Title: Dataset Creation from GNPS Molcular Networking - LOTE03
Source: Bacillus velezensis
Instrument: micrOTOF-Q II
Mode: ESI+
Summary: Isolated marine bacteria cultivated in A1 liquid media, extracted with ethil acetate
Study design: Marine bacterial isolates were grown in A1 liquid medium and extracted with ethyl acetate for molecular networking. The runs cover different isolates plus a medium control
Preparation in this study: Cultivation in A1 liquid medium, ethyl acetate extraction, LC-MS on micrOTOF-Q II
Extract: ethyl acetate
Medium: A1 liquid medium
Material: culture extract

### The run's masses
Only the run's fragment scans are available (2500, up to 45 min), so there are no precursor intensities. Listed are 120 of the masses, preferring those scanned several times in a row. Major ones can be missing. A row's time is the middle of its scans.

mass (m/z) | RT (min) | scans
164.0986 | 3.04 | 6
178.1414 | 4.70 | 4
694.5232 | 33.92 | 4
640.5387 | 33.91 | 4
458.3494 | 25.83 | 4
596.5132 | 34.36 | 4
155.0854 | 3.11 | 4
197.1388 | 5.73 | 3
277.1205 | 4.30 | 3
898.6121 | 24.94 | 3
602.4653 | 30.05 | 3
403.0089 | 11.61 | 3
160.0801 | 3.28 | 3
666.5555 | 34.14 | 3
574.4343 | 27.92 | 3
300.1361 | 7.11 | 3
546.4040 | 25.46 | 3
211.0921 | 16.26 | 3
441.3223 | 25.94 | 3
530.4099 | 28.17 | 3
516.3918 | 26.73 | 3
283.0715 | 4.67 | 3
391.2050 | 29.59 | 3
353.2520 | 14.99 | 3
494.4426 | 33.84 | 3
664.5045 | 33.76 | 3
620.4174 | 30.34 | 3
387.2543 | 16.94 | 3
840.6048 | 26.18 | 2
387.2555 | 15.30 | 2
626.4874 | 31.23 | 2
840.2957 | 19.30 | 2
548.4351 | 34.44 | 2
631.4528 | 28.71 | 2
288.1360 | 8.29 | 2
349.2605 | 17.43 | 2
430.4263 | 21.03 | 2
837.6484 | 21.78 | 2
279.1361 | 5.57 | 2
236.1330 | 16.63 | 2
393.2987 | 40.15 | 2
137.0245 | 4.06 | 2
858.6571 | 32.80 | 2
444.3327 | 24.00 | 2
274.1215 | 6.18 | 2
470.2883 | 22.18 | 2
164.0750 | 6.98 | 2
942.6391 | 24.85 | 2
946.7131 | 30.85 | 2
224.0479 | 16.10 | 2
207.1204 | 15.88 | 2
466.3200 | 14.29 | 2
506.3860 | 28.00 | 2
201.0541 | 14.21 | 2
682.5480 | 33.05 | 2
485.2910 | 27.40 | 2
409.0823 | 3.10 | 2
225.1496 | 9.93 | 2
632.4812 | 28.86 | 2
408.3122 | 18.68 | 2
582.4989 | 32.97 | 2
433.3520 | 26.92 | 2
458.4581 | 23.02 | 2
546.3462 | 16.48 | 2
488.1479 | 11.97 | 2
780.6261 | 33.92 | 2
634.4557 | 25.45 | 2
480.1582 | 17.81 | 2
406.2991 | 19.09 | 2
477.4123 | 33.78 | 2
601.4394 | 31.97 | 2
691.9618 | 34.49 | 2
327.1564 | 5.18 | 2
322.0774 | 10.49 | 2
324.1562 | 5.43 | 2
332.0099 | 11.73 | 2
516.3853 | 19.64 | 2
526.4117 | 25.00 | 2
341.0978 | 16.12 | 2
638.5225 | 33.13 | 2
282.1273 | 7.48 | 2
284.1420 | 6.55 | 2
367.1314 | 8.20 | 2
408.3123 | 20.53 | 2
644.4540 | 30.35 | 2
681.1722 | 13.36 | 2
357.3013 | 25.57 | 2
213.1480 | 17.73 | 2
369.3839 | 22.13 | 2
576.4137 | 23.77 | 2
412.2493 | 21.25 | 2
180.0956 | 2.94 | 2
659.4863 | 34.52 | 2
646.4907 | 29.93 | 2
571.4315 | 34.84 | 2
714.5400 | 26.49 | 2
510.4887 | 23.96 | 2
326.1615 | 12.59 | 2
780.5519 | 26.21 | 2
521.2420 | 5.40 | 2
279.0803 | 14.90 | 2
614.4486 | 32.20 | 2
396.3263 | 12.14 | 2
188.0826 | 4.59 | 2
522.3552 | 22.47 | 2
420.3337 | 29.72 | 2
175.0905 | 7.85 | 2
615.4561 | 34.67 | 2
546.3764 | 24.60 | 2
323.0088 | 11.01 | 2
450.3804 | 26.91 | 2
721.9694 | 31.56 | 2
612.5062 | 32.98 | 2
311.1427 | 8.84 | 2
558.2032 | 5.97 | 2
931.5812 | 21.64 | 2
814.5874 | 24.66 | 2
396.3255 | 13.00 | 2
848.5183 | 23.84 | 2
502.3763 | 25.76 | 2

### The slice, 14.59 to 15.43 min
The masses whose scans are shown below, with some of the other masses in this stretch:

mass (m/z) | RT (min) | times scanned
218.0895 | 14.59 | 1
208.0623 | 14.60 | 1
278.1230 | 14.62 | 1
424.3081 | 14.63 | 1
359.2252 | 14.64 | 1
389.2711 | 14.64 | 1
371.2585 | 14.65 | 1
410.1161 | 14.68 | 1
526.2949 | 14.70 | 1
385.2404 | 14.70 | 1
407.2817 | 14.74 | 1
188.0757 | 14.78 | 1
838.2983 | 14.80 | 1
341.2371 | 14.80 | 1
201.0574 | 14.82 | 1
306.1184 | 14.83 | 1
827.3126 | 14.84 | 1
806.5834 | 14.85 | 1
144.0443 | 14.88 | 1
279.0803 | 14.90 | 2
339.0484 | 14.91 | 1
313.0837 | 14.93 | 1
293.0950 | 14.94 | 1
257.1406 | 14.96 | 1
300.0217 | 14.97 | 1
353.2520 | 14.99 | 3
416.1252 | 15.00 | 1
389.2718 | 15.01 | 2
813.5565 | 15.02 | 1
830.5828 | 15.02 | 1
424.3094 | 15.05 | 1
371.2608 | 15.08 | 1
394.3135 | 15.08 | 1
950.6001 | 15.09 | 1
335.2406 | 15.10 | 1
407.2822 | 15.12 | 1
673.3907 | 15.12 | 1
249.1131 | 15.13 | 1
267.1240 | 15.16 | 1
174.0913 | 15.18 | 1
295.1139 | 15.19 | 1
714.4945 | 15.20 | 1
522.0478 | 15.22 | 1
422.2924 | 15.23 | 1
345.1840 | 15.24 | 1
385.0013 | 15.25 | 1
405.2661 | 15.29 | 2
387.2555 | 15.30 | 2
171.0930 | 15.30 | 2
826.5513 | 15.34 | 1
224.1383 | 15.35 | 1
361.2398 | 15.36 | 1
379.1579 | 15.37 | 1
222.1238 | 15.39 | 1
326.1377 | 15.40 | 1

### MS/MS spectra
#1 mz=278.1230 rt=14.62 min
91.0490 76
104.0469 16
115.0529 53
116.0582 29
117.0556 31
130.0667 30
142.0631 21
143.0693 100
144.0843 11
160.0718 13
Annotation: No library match. No confident formula.

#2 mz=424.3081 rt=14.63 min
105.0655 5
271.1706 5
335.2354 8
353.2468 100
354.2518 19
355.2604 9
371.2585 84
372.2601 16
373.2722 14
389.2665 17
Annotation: Likely 7-Ketodeoxycholic acid, CC(CCC(=O)O)C1CCC2C3C(=O)CC4CC(O)CCC4(C)C3CC(O)C12C or a close isomer (C24H38O5, [M+NH4]+). Estimated probability 0.83.
Ranked candidates for C24H38O5 [M+NH4]+: 7-Ketodeoxycholic acid, CC(CCC(=O)O)C1CCC2C3C(=O)CC4CC(O)CCC4(C)C3CC(O)C12C (0.46); other (0.54)

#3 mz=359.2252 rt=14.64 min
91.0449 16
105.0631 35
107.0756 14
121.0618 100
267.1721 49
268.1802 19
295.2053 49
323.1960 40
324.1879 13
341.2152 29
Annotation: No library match. No confident formula. Losses from the precursor: H2O to 341.2152, H2O + NH3 to 324.1879.

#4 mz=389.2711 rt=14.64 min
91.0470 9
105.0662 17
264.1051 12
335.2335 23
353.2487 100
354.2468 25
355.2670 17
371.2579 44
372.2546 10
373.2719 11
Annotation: C24H37O4+; most likely C24H36O4 as [M+H]+. No structure assigned. Estimated probability 0.82.
Ranked candidates for C24H36O4 [M+H]+: 3beta-Hydroxy-11-oxo-5beta-chol-8-en-24-oic Acid, CC(CCC(=O)O)C1CCC2C3=C(C(=O)CC21C)C1(C)CCC(O)CC1CC3 (0.05); 3,12-Diketocholanic acid, CC(CCC(=O)O)C1CCC2C3CCC4CC(=O)CCC4(C)C3CC(=O)C12C (0.05); other (0.90)

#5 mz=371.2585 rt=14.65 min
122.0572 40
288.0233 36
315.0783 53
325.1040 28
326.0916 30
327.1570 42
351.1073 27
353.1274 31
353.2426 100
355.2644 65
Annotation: Ion formula probably C24H35O3+. Another ion of the same compound would help confirm this. Some main peaks are unassigned, so the spectrum may be mixed.

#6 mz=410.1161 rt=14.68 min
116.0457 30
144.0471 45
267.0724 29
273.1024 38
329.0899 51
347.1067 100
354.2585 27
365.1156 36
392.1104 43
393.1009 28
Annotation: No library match. Candidate ion formulas, none certain: C19H19F3N3O2S+, score 0.35.

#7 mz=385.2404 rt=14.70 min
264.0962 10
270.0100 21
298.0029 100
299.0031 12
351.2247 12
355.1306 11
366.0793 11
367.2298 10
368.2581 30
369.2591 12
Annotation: Ion formula probably C24H33O4+. Some main peaks are unassigned, so the spectrum may be mixed.

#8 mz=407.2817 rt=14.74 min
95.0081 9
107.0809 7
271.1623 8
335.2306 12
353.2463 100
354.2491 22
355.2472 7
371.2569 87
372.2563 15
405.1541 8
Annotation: C24H39O5+; most likely C24H38O5 as [M+H]+. No structure assigned. Estimated probability 0.88.

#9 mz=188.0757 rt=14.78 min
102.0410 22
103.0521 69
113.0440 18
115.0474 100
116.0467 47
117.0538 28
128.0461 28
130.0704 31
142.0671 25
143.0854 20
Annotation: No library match. No confident formula. Losses from the precursor: C2H5NO2 to 113.0440.

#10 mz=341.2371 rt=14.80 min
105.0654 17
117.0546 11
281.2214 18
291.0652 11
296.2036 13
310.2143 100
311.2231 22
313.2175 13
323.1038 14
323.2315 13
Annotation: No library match. No confident formula. By mass alone: 117.0546 C5H9O3+, 105.0654 C3H9N2O2+.

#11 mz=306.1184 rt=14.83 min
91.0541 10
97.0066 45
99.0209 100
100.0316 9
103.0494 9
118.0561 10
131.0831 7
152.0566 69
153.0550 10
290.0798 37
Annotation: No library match. No confident formula. By mass alone: 103.0494 C3H7N2O2+, 91.0541 C7H7+.

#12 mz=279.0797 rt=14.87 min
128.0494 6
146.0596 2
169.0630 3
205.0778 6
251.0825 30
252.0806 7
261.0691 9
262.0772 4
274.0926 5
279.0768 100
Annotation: Ion formula probably C16H11N2O3+. Estimated probability 0.77.

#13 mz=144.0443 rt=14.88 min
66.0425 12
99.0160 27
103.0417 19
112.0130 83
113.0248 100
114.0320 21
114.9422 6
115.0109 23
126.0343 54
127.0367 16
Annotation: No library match. No confident formula. Losses from the precursor: H2O to 126.0343, CH2O to 114.0320.

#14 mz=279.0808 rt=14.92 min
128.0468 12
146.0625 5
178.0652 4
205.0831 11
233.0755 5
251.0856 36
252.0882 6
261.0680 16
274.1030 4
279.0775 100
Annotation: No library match. Candidate ion formulas, none certain: C13H15N2O3S+, score 0.82. The first would be C13H14N2O3S as [M+H]+. Losses from the precursor: H2O to 261.0680, CO to 251.0856, CH2O2 to 233.0755.

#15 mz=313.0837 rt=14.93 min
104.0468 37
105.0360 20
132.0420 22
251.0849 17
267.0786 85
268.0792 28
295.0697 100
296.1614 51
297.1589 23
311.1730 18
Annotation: Ion formula probably C16H13N2O5+.

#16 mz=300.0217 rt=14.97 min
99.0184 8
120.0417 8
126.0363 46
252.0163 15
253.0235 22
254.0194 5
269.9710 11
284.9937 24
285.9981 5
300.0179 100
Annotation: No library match. No confident formula. Losses from the precursor: CH4S to 252.0163. By mass alone: 99.0184 C3H3N2O2+.

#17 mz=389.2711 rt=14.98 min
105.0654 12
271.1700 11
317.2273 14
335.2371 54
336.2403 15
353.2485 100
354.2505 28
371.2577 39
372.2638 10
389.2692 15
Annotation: C24H37O4+; most likely C24H36O4 as [M+H]+. No structure assigned. Estimated probability 0.80.

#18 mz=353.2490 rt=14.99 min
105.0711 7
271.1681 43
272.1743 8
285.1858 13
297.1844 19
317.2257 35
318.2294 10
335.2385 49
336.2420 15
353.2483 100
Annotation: Ion formula C24H33O2+; adduct and structure open. Estimated probability 0.97.

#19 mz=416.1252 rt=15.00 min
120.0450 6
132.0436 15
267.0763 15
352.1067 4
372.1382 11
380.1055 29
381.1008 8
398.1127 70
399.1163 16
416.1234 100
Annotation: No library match. Candidate ion formulas, none certain: C18H21F3N3O3S+, score 0.83. The first would be C18H20F3N3O3S as [M+H]+. Losses from the precursor: H2O to 398.1127.

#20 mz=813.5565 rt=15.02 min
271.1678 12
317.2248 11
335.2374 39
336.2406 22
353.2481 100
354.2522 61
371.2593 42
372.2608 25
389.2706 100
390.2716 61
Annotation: Ion formula C48H77O10+; adduct and structure open. Estimated probability 1.00. Class: Steroids and steroid derivatives.

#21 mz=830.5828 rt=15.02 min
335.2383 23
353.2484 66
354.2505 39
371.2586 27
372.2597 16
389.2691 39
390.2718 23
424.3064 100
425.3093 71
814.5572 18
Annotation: Ion formula C48H80NO10+; adduct and structure open. Another ion of the same compound would help confirm this. Estimated probability 0.92.

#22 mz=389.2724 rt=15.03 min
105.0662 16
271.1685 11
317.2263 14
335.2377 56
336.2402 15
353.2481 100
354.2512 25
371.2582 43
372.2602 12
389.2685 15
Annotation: Ion formula probably C24H37O4+. Another ion of the same compound would help confirm this. Estimated probability 0.83.

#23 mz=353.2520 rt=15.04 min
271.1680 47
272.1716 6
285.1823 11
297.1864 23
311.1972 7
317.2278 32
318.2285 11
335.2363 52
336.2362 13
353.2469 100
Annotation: Ion formula probably C24H33O2+. This scan alone may not settle the call. Estimated probability 0.72.

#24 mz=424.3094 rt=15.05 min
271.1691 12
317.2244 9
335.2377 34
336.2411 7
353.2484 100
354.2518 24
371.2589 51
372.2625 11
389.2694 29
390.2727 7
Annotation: Likely 7-Ketodeoxycholic acid, CC(CCC(=O)O)C1CCC2C3C(=O)CC4CC(O)CCC4(C)C3CC(O)C12C or a close isomer (C24H38O5, [M+NH4]+). Estimated probability 0.85.
Ranked candidates for C24H38O5 [M+NH4]+: 7-Ketodeoxycholic acid, CC(CCC(=O)O)C1CCC2C3C(=O)CC4CC(O)CCC4(C)C3CC(O)C12C (0.47); other (0.53)

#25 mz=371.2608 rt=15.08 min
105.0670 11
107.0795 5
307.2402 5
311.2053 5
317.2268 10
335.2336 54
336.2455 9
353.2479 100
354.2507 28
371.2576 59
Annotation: Ion formula C24H35O3+; adduct and structure open. Estimated probability 0.99. Class: Steroids and steroid derivatives. May be an in-source fragment.

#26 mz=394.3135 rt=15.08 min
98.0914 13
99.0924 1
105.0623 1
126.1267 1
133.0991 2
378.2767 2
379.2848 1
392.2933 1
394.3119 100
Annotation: Ion formula probably C27H40NO+. This scan alone may not settle the call.

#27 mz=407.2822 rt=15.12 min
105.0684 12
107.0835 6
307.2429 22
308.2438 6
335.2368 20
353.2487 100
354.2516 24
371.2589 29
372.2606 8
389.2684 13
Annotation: Comes out with scan 24, and the two masses fit one molecule, C24H38O5, as [M+NH4]+ there and [M+H]+ here. Going by this scan only: Likely 3-alpha-7-beta-12-keto, CC(CCC(=O)O)C1CCC2C3C(O)CC4CC(O)CCC4(C)C3CC(=O)C12C or a close isomer (C24H38O5, [M+H]+). Estimated probability 0.87.
Ranked candidates for C24H38O5 [M+H]+: 3-alpha-7-beta-12-keto, CC(CCC(=O)O)C1CCC2C3C(O)CC4CC(O)CCC4(C)C3CC(=O)C12C (0.39); 3alpha,12beta-Dihydroxy-11-oxo-5beta-cholan-24-oic Acid, CC(CCC(=O)O)C1CCC2C3CCC4CC(O)CCC4(C)C3C(=O)C(O)C12C (0.04); 3alpha,9alpha-Dihydroxy-11-oxo-5beta-cholan-24-oic Acid, CC(CCC(=O)O)C1CCC2C3CCC4CC(O)CCC4(C)C3(O)C(=O)CC12C (0.03); CC(CCC(=O)O)C1CCC2C3C(O)C(=O)C4CC(O)CCC4(C)C3CCC12C (0.03); other (0.51)

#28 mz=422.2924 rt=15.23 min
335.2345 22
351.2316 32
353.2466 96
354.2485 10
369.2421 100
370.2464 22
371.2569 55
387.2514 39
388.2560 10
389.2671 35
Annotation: C24H40NO5+; most likely C24H36O5 as [M+NH4]+. No structure assigned.

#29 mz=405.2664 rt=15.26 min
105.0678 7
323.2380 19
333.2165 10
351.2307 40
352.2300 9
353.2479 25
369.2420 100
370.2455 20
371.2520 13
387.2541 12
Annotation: Elutes with scan 28, and together they fit one molecule, C24H36O5, as [M+NH4]+ there and [M+H]+ here. The ion is then C24H37O5+.
Ranked candidates for C24H36O5 [M+H]+: 7beta-hydroxy-3,12-dioxo-5beta-cholan-24-oate, CC(CCC(=O)O)C1CCC2C3C(O)CC4CC(=O)CCC4(C)C3CC(=O)C12C (0.07); 3alpha,12alpha-Dihydroxy-6-oxo-5beta-chol-7-en-24-oic Acid, CC(CCC(=O)O)C1CCC2C3=CC(=O)C4CC(O)CCC4(C)C3CC(O)C21C (0.05); 3alpha-Hydroxy-11,12-dioxo-5beta-cholan-24-oic Acid, CC(CCC(=O)O)C1CCC2C3CCC4CC(O)CCC4(C)C3C(=O)C(=O)C12C (0.05); other (0.83)

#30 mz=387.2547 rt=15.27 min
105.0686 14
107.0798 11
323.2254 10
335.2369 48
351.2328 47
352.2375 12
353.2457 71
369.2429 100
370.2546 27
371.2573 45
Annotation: Appears at about the same time as scan 28, and together they fit one molecule, C24H36O5, as [M+NH4]+ there and [M+H-H2O]+ here. So this ion is probably C24H35O4+.

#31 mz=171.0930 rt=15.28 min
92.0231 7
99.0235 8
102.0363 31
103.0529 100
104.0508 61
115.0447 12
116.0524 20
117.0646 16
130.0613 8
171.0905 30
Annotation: Ion formula probably C11H11N2+.

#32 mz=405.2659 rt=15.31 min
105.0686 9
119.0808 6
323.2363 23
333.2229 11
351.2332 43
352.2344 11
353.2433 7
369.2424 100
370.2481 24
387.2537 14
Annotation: Comes out with scan 28, and together they fit one molecule, C24H36O5, as [M+NH4]+ there and [M+H]+ here. C24H36O5, seen as [M+H]+. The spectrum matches 3a-7,12-diketo-cholanic-acid, C12CC(=O)C3(C)C(C(C)CCC(=O)O)CCC3C1C(=O)CC1CC(O)CCC12C (MSI level 2). The isomer CC(CCC(=O)O)C1CCC2C3C(=O)C(=O)C4CC(O)CCC4(C)C3CCC12C fits about as well.

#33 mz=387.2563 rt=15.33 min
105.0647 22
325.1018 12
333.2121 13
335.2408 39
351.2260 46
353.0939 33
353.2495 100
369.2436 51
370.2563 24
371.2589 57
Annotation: Appears at about the same time as scan 32, and the two masses fit one molecule, C24H36O5, as [M+H]+ there and [M+H-H2O]+ here. That would make the ion C24H35O4+.

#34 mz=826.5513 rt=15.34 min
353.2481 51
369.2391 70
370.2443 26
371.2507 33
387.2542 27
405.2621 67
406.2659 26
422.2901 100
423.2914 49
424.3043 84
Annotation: Appears at about the same time as scan 32, and the two masses fit one molecule, C24H36O5, as [M+H]+ there and [2M+NH4]+ here. Tentatively 3a-7,12-diketo-cholanic-acid, CC(CCC(=O)O)C1CCC2C3C(=O)CC4CC(O)CCC4(C)C3CC(=O)C12C or a related isomer (C24H36O5, [2M+NH4]+). Another ion of the same compound would help confirm this. Estimated probability 0.64.

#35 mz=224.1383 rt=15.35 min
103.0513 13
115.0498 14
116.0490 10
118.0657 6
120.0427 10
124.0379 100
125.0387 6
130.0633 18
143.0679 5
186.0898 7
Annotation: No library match. No confident formula. By mass alone: 118.0657 C8H8N+, 115.0498 C4H7N2O2+.

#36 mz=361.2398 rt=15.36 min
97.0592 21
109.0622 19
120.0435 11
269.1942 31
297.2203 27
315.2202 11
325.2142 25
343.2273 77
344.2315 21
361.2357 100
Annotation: C22H33O4+; most likely C22H32O4 as [M+H]+. No structure assigned.

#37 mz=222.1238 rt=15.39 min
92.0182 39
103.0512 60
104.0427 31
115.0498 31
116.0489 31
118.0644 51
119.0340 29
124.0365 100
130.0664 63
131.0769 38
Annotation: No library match. No confident formula. By mass alone: 130.0664 C9H8N+, 115.0498 C4H7N2O2+.

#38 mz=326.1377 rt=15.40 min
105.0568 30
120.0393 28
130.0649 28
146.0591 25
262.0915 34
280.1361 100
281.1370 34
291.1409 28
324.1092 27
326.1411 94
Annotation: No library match. No confident formula. By mass alone: 130.0649 C9H8N+.

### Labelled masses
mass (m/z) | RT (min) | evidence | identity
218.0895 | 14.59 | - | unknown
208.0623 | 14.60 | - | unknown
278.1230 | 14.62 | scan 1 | unknown
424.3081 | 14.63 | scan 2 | likely 7-Ketodeoxycholic acid or an isomer, C24H38O5 [M+NH4]+
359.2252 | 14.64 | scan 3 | unknown
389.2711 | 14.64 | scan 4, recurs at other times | probably C24H36O4 [M+H]+ (perhaps background, or a peak's tail)
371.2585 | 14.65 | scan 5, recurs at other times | tentatively C24H35O3+ (the spectrum may be mixed) (perhaps background, or a peak's tail)
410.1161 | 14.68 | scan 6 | unknown
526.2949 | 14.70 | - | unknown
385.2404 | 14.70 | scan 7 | tentatively C24H33O4+ (the spectrum may be mixed)
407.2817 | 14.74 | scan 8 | probably C24H38O5 [M+H]+
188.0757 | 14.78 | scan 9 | unknown
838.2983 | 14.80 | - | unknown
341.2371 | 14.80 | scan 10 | unknown
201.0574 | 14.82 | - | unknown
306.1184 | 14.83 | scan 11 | unknown
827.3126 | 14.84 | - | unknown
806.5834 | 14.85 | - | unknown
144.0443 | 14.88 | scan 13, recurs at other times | unknown (perhaps background, or a peak's tail)
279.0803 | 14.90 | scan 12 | tentatively C16H11N2O3+
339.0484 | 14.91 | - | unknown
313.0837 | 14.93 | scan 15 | tentatively C16H13N2O5+
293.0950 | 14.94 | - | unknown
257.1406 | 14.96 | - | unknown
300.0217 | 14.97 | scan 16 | unknown
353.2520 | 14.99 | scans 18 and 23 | C24H33O2+
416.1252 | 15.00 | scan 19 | unknown
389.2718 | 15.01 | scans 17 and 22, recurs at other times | probably C24H36O4 [M+H]+ (perhaps background, or a peak's tail)
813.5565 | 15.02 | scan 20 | C48H77O10+
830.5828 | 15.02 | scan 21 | probably C48H80NO10+
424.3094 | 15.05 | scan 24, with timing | likely 7-Ketodeoxycholic acid or an isomer, C24H38O5 [M+NH4]+, though it may just be [M+NH4]+ of the molecule that gives 407.2822 (likely 3-alpha-7-beta-12-keto or an isomer)
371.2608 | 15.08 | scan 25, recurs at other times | C24H35O3+ (perhaps background, or a peak's tail)
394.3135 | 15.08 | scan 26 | tentatively C27H40NO+
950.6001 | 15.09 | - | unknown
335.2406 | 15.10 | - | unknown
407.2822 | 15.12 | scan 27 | likely 3-alpha-7-beta-12-keto or an isomer, C24H38O5 [M+H]+
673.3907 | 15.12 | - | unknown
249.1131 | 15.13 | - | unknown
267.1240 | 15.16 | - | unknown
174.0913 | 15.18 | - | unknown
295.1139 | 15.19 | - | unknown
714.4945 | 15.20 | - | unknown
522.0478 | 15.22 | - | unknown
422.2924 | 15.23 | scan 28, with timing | probably [M+NH4]+ of the molecule that gives 405.2661 (putatively 3a-7,12-diketo-cholanic-acid or an isomer)
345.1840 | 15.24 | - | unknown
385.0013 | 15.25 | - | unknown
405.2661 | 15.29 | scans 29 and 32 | putatively 3a-7,12-diketo-cholanic-acid or an isomer, C24H36O5 [M+H]+
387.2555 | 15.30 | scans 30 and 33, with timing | probably [M+H-H2O]+ of the molecule that gives 405.2661 (putatively 3a-7,12-diketo-cholanic-acid or an isomer)
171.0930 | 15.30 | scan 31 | tentatively C11H11N2+
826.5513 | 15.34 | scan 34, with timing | probably [2M+NH4]+ of the molecule that gives 405.2661 (putatively 3a-7,12-diketo-cholanic-acid or an isomer)
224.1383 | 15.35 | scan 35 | unknown
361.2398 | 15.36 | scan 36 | probably C22H32O4 [M+H]+
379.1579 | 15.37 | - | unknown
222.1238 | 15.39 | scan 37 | unknown
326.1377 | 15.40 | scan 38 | unknown

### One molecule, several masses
- At 15.29 min, 4 masses probably come from one molecule, putatively 3a-7,12-diketo-cholanic-acid or an isomer (C24H36O5): 405.2661 [M+H]+, 422.2924 [M+NH4]+, 387.2555 [M+H-H2O]+ and 826.5513 [2M+NH4]+.